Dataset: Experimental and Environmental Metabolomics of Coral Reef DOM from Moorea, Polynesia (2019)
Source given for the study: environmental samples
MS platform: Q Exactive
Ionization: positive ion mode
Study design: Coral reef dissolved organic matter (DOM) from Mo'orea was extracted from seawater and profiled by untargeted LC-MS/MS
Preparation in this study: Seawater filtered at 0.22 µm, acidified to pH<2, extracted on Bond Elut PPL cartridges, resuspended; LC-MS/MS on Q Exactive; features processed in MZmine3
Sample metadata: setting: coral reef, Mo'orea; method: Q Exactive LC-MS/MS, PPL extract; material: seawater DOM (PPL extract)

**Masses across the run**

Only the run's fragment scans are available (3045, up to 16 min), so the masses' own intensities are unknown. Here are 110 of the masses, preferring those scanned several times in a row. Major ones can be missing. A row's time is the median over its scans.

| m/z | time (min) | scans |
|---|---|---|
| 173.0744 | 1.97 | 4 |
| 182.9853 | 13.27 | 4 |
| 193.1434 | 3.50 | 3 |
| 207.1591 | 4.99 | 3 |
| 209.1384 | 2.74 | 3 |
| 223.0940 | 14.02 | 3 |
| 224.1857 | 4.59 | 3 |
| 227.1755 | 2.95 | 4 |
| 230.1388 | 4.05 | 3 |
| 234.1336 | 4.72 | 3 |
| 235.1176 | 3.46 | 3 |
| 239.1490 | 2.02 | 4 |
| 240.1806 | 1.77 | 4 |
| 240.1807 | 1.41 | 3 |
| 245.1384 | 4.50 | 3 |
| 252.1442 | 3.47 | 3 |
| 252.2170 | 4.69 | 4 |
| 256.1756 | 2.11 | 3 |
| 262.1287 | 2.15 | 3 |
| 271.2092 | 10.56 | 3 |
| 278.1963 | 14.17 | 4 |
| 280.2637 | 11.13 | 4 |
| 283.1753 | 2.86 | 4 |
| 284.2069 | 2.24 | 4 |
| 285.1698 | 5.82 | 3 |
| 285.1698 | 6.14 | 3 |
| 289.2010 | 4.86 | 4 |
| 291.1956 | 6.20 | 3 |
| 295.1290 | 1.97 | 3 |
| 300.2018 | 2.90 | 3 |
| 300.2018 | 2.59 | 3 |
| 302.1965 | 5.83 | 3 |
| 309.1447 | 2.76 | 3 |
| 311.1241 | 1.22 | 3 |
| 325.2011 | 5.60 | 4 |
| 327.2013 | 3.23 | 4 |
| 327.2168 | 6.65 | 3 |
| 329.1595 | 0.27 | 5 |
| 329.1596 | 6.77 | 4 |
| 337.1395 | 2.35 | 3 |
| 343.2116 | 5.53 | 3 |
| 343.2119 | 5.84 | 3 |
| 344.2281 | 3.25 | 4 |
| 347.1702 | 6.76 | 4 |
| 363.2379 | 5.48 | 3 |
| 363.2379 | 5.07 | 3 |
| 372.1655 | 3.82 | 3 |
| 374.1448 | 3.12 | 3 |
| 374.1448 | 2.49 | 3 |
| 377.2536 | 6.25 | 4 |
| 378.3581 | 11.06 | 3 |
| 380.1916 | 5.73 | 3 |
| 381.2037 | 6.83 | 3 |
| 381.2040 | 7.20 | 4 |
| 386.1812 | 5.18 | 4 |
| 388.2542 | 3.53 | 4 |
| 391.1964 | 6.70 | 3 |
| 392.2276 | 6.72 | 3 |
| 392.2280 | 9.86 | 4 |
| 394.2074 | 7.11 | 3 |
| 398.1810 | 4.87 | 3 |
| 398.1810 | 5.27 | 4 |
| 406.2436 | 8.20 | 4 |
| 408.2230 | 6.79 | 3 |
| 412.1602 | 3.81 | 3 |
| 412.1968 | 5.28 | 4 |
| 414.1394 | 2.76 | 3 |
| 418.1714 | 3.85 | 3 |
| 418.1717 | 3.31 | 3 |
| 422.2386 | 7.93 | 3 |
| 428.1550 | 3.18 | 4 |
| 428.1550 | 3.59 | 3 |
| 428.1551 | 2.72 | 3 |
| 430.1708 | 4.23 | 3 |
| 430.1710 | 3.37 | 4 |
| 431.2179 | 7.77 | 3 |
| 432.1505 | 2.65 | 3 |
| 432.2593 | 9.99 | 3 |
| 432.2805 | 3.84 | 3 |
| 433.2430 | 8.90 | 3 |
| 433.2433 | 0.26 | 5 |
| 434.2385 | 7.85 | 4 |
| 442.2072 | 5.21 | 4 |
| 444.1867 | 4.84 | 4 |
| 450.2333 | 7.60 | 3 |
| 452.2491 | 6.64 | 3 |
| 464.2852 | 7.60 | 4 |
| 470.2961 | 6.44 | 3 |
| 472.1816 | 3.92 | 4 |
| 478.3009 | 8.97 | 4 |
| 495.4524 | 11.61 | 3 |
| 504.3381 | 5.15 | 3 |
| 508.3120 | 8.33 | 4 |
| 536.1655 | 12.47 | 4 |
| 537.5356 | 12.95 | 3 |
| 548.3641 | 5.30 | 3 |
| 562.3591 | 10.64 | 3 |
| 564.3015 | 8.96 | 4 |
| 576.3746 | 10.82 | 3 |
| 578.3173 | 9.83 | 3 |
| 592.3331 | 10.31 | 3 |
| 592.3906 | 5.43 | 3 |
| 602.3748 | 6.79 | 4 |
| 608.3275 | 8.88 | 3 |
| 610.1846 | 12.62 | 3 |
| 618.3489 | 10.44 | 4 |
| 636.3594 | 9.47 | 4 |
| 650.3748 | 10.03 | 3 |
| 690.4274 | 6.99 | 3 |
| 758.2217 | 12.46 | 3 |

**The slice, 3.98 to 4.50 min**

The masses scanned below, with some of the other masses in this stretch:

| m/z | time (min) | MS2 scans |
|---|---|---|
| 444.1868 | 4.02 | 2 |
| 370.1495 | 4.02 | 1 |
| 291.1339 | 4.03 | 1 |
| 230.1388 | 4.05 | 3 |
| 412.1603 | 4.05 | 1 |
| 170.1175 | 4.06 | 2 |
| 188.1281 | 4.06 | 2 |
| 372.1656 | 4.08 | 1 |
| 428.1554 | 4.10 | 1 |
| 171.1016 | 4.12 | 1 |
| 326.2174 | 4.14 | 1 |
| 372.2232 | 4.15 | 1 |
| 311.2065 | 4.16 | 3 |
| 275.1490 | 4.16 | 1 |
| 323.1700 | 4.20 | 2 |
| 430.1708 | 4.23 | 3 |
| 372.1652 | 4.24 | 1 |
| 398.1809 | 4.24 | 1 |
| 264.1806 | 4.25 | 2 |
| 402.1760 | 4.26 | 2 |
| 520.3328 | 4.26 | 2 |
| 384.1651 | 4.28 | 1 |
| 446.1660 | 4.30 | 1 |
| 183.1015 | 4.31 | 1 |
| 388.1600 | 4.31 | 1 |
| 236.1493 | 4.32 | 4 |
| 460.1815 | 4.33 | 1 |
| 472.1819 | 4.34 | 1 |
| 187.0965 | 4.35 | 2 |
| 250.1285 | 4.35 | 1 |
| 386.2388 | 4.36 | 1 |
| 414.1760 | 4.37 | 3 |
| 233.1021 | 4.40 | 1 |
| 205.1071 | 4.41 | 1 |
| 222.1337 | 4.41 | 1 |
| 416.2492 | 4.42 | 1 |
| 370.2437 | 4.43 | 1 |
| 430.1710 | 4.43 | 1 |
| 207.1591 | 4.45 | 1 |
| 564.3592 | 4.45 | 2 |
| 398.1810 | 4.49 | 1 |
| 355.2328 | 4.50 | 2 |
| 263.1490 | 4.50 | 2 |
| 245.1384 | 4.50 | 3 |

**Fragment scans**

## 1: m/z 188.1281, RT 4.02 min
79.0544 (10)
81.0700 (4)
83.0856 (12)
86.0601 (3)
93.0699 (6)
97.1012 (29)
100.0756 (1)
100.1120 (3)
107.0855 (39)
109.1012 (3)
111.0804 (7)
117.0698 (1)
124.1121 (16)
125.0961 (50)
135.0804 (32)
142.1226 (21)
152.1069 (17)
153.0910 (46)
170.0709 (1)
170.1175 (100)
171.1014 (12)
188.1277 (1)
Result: Losses from the precursor: H2O to 170.1175, H2O + NH3 to 153.0910, 2 H2O to 152.1069, CH2O2 to 142.1226. Assigned product ions: 170.1175 C9H16NO2+, 153.0910 C9H13O2+, 125.0961 C8H13O+. Tentatively 9-amino-9-oxononanoic acid, NC(=O)CCCCCCCC(=O)O (C9H17NO3, [M+H]+). Confidence 0.53. Class: Fatty Acyls.
Structure candidates for C9H17NO3 [M+H]+, most likely first: 9-amino-9-oxononanoic acid, NC(=O)CCCCCCCC(=O)O, p=53%; 8-amino-7-oxononanoic acid, CC(N)C(=O)CCCCCC(=O)O, p=7%; 8-amino-2-methyl-8-oxooctanoic acid, CC(CCCCCC(N)=O)C(=O)O, p=5%; something else, p=35%

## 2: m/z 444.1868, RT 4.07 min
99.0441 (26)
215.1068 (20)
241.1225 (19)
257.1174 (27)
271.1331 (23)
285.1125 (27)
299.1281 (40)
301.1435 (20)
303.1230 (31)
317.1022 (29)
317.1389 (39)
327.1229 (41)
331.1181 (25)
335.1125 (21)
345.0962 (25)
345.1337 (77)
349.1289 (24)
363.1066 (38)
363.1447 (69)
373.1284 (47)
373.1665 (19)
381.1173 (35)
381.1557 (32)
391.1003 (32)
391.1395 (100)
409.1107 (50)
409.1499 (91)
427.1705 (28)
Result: C20H30NO10+; most likely C20H26O10 as [M+NH4]+. No structure assigned. Confidence 0.99.

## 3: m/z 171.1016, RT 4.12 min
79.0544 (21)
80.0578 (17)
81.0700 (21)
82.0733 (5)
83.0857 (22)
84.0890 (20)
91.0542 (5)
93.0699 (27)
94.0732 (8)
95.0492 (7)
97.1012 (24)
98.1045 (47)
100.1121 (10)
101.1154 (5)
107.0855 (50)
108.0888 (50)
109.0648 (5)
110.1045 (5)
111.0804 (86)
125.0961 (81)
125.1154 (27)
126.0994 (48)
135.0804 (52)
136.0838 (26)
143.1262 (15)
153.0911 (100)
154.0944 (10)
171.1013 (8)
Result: Comes out with scan 1, and together they fit one molecule, C9H17NO3, as [M+H]+ there and [M+H-NH3]+ here. The ion is then C9H15O3+.

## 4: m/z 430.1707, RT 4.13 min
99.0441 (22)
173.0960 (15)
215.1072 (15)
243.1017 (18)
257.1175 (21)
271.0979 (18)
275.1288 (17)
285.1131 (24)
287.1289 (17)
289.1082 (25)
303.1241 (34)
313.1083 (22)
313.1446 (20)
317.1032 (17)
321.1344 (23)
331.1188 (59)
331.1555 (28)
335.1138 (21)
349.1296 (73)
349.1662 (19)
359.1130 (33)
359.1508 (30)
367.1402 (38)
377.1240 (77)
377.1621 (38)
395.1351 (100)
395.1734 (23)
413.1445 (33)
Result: C19H28NO10+; most likely C19H24O10 as [M+NH4]+. No structure assigned. Confidence 0.99.

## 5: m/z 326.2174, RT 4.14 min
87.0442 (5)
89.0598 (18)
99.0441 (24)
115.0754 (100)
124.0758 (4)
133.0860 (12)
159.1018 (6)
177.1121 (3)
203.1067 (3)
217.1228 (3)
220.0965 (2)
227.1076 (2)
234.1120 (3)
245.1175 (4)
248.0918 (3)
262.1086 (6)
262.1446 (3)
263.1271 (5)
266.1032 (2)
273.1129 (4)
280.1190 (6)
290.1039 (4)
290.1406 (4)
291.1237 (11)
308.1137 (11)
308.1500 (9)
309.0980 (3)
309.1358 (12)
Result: C14H32NO7+; most likely C14H28O7 as [M+NH4]+. No structure assigned. Confidence 0.95.
Structure candidates for C14H28O7 [M+NH4]+, most likely first: C=COCCOCCOCCOCCOCCOCCO, p=13%; 21-Crown-7, C1COCCOCCOCCOCCOCCOCCO1, p=3%; something else, p=84%

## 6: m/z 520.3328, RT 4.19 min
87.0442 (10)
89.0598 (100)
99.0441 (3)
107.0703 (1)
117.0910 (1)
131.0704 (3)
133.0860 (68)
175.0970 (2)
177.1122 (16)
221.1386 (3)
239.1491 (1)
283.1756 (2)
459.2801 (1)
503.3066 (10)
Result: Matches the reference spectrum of undecaethylene glycol. Formula C22H46O12, ion [M+NH4]+, structure C(O)COCCOCCOCCOCCOCCOCCOCCOCCOCCOCCO.

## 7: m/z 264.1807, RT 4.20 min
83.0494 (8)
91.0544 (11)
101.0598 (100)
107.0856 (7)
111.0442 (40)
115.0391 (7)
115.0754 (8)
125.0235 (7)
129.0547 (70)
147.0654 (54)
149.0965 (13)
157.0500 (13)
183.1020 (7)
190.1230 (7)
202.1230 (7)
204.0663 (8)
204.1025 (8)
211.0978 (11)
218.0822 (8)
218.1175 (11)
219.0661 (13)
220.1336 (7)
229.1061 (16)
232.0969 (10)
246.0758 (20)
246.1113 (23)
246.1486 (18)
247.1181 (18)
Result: Ion formula probably C12H26NO5+. Confidence 0.75.

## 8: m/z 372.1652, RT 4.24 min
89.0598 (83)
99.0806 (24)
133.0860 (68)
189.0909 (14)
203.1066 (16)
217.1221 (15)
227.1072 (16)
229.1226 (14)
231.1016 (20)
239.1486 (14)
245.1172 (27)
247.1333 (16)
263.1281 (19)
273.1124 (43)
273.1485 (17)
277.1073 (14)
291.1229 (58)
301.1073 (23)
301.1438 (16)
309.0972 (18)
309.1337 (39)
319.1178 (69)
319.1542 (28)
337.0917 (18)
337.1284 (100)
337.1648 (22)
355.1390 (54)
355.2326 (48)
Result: C17H26NO8+; most likely C17H22O8 as [M+NH4]+. No structure assigned. Confidence 0.98.

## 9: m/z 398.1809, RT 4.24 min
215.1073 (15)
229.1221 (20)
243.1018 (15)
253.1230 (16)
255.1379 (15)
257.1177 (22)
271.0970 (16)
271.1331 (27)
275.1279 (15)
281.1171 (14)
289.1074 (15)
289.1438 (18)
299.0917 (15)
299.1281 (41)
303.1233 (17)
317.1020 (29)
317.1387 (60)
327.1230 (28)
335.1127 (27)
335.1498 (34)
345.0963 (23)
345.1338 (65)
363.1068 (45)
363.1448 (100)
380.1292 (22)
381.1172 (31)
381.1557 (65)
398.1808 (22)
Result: C19H28NO8+; most likely C19H24O8 as [M+NH4]+. No structure assigned. Confidence 0.99.

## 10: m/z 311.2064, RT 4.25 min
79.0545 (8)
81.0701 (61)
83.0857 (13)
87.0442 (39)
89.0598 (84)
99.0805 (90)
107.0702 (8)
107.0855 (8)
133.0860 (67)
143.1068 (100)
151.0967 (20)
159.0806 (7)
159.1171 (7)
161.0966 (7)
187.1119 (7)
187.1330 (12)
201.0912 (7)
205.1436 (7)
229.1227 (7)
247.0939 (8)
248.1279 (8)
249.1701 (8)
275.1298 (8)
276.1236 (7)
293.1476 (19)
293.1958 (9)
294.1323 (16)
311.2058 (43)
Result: Fragment formulas: 143.1068 C8H15O2+, 133.0860 C6H13O3+, 99.0805 C6H11O+, 89.0598 C4H9O2+. C14H31O7+; most likely C14H30O7 as [M+H]+. No structure assigned. Confidence 0.99.

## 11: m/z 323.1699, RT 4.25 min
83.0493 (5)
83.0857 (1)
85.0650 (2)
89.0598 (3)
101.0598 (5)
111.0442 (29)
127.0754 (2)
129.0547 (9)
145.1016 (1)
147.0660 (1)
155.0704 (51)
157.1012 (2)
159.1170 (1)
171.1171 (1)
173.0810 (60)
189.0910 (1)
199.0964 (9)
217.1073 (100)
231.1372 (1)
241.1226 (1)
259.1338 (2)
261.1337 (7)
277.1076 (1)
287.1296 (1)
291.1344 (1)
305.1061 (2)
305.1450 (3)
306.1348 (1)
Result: Fragments: 261.1337 C12H21O6+, 217.1073 C10H17O5+, 173.0810 C8H13O4+, 155.0704 C8H11O3+, 111.0442 C6H7O2+, 83.0493 C5H7O+. The ion is C14H27O8+. Confidence 0.98. Class: Fatty Acyls.

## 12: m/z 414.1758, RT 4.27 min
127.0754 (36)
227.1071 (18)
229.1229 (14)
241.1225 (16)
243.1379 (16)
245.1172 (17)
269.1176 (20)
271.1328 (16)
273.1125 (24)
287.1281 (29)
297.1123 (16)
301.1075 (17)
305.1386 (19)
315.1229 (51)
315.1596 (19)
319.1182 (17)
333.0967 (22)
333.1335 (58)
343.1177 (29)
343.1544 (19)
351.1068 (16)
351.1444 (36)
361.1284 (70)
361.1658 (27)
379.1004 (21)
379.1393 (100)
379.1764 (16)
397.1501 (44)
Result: Assigned product ions: 379.1393 C19H23O8+, 361.1284 C19H21O7+, 333.1335 C18H21O6+. C19H28NO9+; most likely C19H24O9 as [M+NH4]+. No structure assigned. Confidence 0.98.

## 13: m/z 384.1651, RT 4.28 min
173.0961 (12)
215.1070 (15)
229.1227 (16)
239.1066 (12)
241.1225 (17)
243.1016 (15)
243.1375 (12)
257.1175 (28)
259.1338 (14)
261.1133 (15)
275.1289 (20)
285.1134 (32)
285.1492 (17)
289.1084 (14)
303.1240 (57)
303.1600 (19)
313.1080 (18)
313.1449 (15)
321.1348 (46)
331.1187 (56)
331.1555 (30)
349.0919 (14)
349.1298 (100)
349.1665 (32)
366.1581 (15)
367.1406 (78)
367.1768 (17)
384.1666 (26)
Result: C18H26NO8+; most likely C18H22O8 as [M+NH4]+. No structure assigned.

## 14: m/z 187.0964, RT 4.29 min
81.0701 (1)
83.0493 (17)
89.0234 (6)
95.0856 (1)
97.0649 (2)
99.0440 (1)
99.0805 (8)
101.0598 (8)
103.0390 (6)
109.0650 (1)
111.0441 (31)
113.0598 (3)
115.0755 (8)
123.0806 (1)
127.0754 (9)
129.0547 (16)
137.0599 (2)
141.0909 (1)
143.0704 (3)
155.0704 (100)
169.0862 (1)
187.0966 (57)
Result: The ion is C9H15O4+. Confidence 0.99.

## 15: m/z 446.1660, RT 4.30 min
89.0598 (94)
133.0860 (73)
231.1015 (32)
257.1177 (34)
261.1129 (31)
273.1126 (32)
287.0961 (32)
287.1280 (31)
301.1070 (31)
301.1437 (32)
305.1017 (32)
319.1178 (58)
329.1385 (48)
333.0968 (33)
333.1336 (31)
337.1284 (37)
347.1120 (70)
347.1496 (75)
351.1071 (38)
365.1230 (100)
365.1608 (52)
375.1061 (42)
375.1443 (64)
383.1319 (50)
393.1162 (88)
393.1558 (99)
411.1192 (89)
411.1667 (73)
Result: Assigned product ions: 365.1230 C18H21O8+, 351.1071 C17H19O8+, 347.1120 C18H19O7+, 319.1178 C17H19O6+, 133.0860 C6H13O3+, 89.0598 C4H9O2+. C19H28NO11+; most likely C19H24O11 as [M+NH4]+. No structure assigned. Confidence 0.88.

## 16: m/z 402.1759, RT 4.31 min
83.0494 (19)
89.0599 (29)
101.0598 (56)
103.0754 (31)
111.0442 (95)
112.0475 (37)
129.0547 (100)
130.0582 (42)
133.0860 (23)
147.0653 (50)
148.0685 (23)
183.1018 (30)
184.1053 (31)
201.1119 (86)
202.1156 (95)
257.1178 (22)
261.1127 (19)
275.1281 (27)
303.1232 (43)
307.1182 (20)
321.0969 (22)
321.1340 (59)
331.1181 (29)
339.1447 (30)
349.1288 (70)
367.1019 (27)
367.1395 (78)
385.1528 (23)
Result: C18H28NO9+; most likely C18H24O9 as [M+NH4]+. No structure assigned. Confidence 0.99.

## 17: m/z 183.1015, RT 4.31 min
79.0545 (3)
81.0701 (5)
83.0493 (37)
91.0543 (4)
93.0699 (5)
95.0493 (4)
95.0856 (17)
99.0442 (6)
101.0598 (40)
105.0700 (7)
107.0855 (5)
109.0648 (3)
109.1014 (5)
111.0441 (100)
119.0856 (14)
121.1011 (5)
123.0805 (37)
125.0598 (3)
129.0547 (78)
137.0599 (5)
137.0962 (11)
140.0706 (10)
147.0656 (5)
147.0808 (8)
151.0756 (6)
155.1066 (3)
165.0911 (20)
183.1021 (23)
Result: The ion is C10H15O3+. May be an in-source fragment. Confidence 1.00.

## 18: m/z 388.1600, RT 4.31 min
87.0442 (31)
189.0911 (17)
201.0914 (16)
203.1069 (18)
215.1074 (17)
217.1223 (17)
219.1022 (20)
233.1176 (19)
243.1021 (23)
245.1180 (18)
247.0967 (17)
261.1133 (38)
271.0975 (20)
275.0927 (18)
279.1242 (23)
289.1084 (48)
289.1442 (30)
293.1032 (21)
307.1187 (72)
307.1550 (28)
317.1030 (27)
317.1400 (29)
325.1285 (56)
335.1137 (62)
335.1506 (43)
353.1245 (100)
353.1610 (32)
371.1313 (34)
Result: C17H26NO9+; most likely C17H22O9 as [M+NH4]+. No structure assigned. Confidence 0.97. Class: Prenol lipids.

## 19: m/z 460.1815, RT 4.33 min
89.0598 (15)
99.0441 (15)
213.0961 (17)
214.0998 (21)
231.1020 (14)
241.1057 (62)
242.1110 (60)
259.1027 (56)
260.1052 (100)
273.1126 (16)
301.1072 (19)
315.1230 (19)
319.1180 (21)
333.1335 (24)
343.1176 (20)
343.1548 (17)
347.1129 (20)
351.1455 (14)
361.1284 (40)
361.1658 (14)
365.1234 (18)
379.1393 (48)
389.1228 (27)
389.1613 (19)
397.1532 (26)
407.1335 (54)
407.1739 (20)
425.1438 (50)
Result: C20H30NO11+; most likely C20H26O11 as [M+NH4]+. No structure assigned. Confidence 0.99.

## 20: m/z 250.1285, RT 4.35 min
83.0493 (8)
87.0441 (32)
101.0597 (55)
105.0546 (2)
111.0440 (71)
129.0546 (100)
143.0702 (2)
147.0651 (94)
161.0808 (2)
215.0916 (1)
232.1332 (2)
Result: Assigned product ions: 111.0440 C6H7O2+, 101.0597 C5H9O2+, 87.0441 C4H7O2+, 83.0493 C5H7O+. C10H20NO6+; most likely C10H16O6 as [M+NH4]+. No structure assigned. Confidence 0.97.

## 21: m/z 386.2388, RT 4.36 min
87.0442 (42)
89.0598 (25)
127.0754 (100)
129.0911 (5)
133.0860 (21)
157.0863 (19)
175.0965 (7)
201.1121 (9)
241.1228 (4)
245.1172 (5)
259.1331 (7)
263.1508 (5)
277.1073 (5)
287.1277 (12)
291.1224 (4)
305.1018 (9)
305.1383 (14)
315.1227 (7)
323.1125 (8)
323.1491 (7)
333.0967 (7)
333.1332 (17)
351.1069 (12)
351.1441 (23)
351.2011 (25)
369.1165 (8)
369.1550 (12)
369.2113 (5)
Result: Peaks explained: 127.0754 C7H11O2+, 89.0598 C4H9O2+, 87.0442 C4H7O2+. C16H36NO9+; most likely C16H32O9 as [M+NH4]+. No structure assigned. Confidence 0.93.

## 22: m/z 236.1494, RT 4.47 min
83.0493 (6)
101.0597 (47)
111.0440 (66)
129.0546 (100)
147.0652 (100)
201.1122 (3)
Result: The ion is C10H22NO5+. Confidence 1.00.

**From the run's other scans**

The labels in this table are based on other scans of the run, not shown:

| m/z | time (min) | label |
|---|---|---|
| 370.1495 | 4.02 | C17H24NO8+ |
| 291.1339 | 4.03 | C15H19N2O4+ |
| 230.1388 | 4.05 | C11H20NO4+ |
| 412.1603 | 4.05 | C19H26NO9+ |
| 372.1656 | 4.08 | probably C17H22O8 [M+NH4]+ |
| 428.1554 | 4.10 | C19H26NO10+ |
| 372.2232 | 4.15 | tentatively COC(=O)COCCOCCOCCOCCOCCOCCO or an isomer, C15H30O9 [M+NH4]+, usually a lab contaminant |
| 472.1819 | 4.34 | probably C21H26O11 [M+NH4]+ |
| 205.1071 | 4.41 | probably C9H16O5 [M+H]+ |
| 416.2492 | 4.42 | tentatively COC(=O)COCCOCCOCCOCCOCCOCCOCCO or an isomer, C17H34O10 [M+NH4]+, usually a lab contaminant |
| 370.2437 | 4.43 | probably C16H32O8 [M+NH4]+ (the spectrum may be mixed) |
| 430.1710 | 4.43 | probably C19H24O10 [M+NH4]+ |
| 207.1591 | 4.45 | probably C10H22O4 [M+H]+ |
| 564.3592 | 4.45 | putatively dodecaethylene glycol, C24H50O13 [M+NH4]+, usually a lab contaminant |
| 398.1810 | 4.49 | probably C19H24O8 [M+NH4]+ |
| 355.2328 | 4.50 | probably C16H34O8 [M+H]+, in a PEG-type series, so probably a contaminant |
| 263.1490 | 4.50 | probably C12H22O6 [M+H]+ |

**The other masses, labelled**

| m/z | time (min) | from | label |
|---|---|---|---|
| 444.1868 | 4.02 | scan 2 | probably C20H26O10 [M+NH4]+ |
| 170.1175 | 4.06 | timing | probably [M+H-H2O]+ of the molecule that gives 188.1281 (tentatively 9-amino-9-oxononanoic acid) |
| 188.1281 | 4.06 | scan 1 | tentatively 9-amino-9-oxononanoic acid, C9H17NO3 [M+H]+ |
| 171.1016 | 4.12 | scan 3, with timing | probably [M+H-NH3]+ of the molecule that gives 188.1281 (tentatively 9-amino-9-oxononanoic acid) |
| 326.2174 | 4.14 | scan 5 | probably C14H28O7 [M+NH4]+ |
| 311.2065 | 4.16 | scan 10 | probably C14H30O7 [M+H]+, in a PEG-type series, so probably a contaminant |
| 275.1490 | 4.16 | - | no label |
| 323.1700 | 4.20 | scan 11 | C14H27O8+ |
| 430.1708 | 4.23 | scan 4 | probably C19H24O10 [M+NH4]+ |
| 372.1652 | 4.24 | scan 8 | probably C17H22O8 [M+NH4]+ |
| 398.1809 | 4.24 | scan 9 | probably C19H24O8 [M+NH4]+ |
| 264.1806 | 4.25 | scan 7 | tentatively C12H26NO5+ |
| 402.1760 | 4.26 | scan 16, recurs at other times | probably C18H24O9 [M+NH4]+ (perhaps background, or a peak's tail) |
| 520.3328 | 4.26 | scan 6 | putatively undecaethylene glycol, C22H46O12 [M+NH4]+, usually a lab contaminant |
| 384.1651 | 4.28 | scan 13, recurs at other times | probably C18H22O8 [M+NH4]+ (perhaps background, or a peak's tail) |
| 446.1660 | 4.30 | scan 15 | probably C19H24O11 [M+NH4]+ |
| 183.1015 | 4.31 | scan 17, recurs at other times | C10H15O3+ (perhaps background, or a peak's tail) |
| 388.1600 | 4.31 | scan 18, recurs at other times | probably C17H22O9 [M+NH4]+ (perhaps background, or a peak's tail) |
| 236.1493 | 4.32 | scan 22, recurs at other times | C10H22NO5+ (perhaps background, or a peak's tail) |
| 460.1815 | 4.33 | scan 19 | probably C20H26O11 [M+NH4]+ |
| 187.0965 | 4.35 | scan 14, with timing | probably [M+H-H2O]+ of the molecule that gives 205.1071 (C9H16O5) |
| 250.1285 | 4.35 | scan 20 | probably C10H16O6 [M+NH4]+ |
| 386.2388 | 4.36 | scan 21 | probably C16H32O9 [M+NH4]+, in a PEG-type series, so probably a contaminant |
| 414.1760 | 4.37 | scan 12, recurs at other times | probably C19H24O9 [M+NH4]+ (perhaps background, or a peak's tail) |
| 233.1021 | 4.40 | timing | probably [M+H]+ of the molecule that gives 250.1285 (C10H16O6) |
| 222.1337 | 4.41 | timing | probably [M+NH4]+ of the molecule that gives 205.1071 (C9H16O5) |
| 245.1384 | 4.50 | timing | probably [M+H-H2O]+ of the molecule that gives 263.1490 (C12H22O6) |

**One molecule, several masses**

- At 4.06 min, 3 masses probably come from one molecule, tentatively 9-amino-9-oxononanoic acid (C9H17NO3): 188.1281 [M+H]+, 170.1175 [M+H-H2O]+ and 171.1016 [M+H-NH3]+.
- At 4.35 min, 2 masses probably come from one molecule, C10H16O6: 250.1285 [M+NH4]+ and 233.1021 [M+H]+.
- At 4.41 min, 3 masses probably come from one molecule, C9H16O5: 205.1071 [M+H]+, 222.1337 [M+NH4]+ and 187.0965 [M+H-H2O]+.
- At 4.50 min, 2 masses probably come from one molecule, C12H22O6: 263.1490 [M+H]+ and 245.1384 [M+H-H2O]+.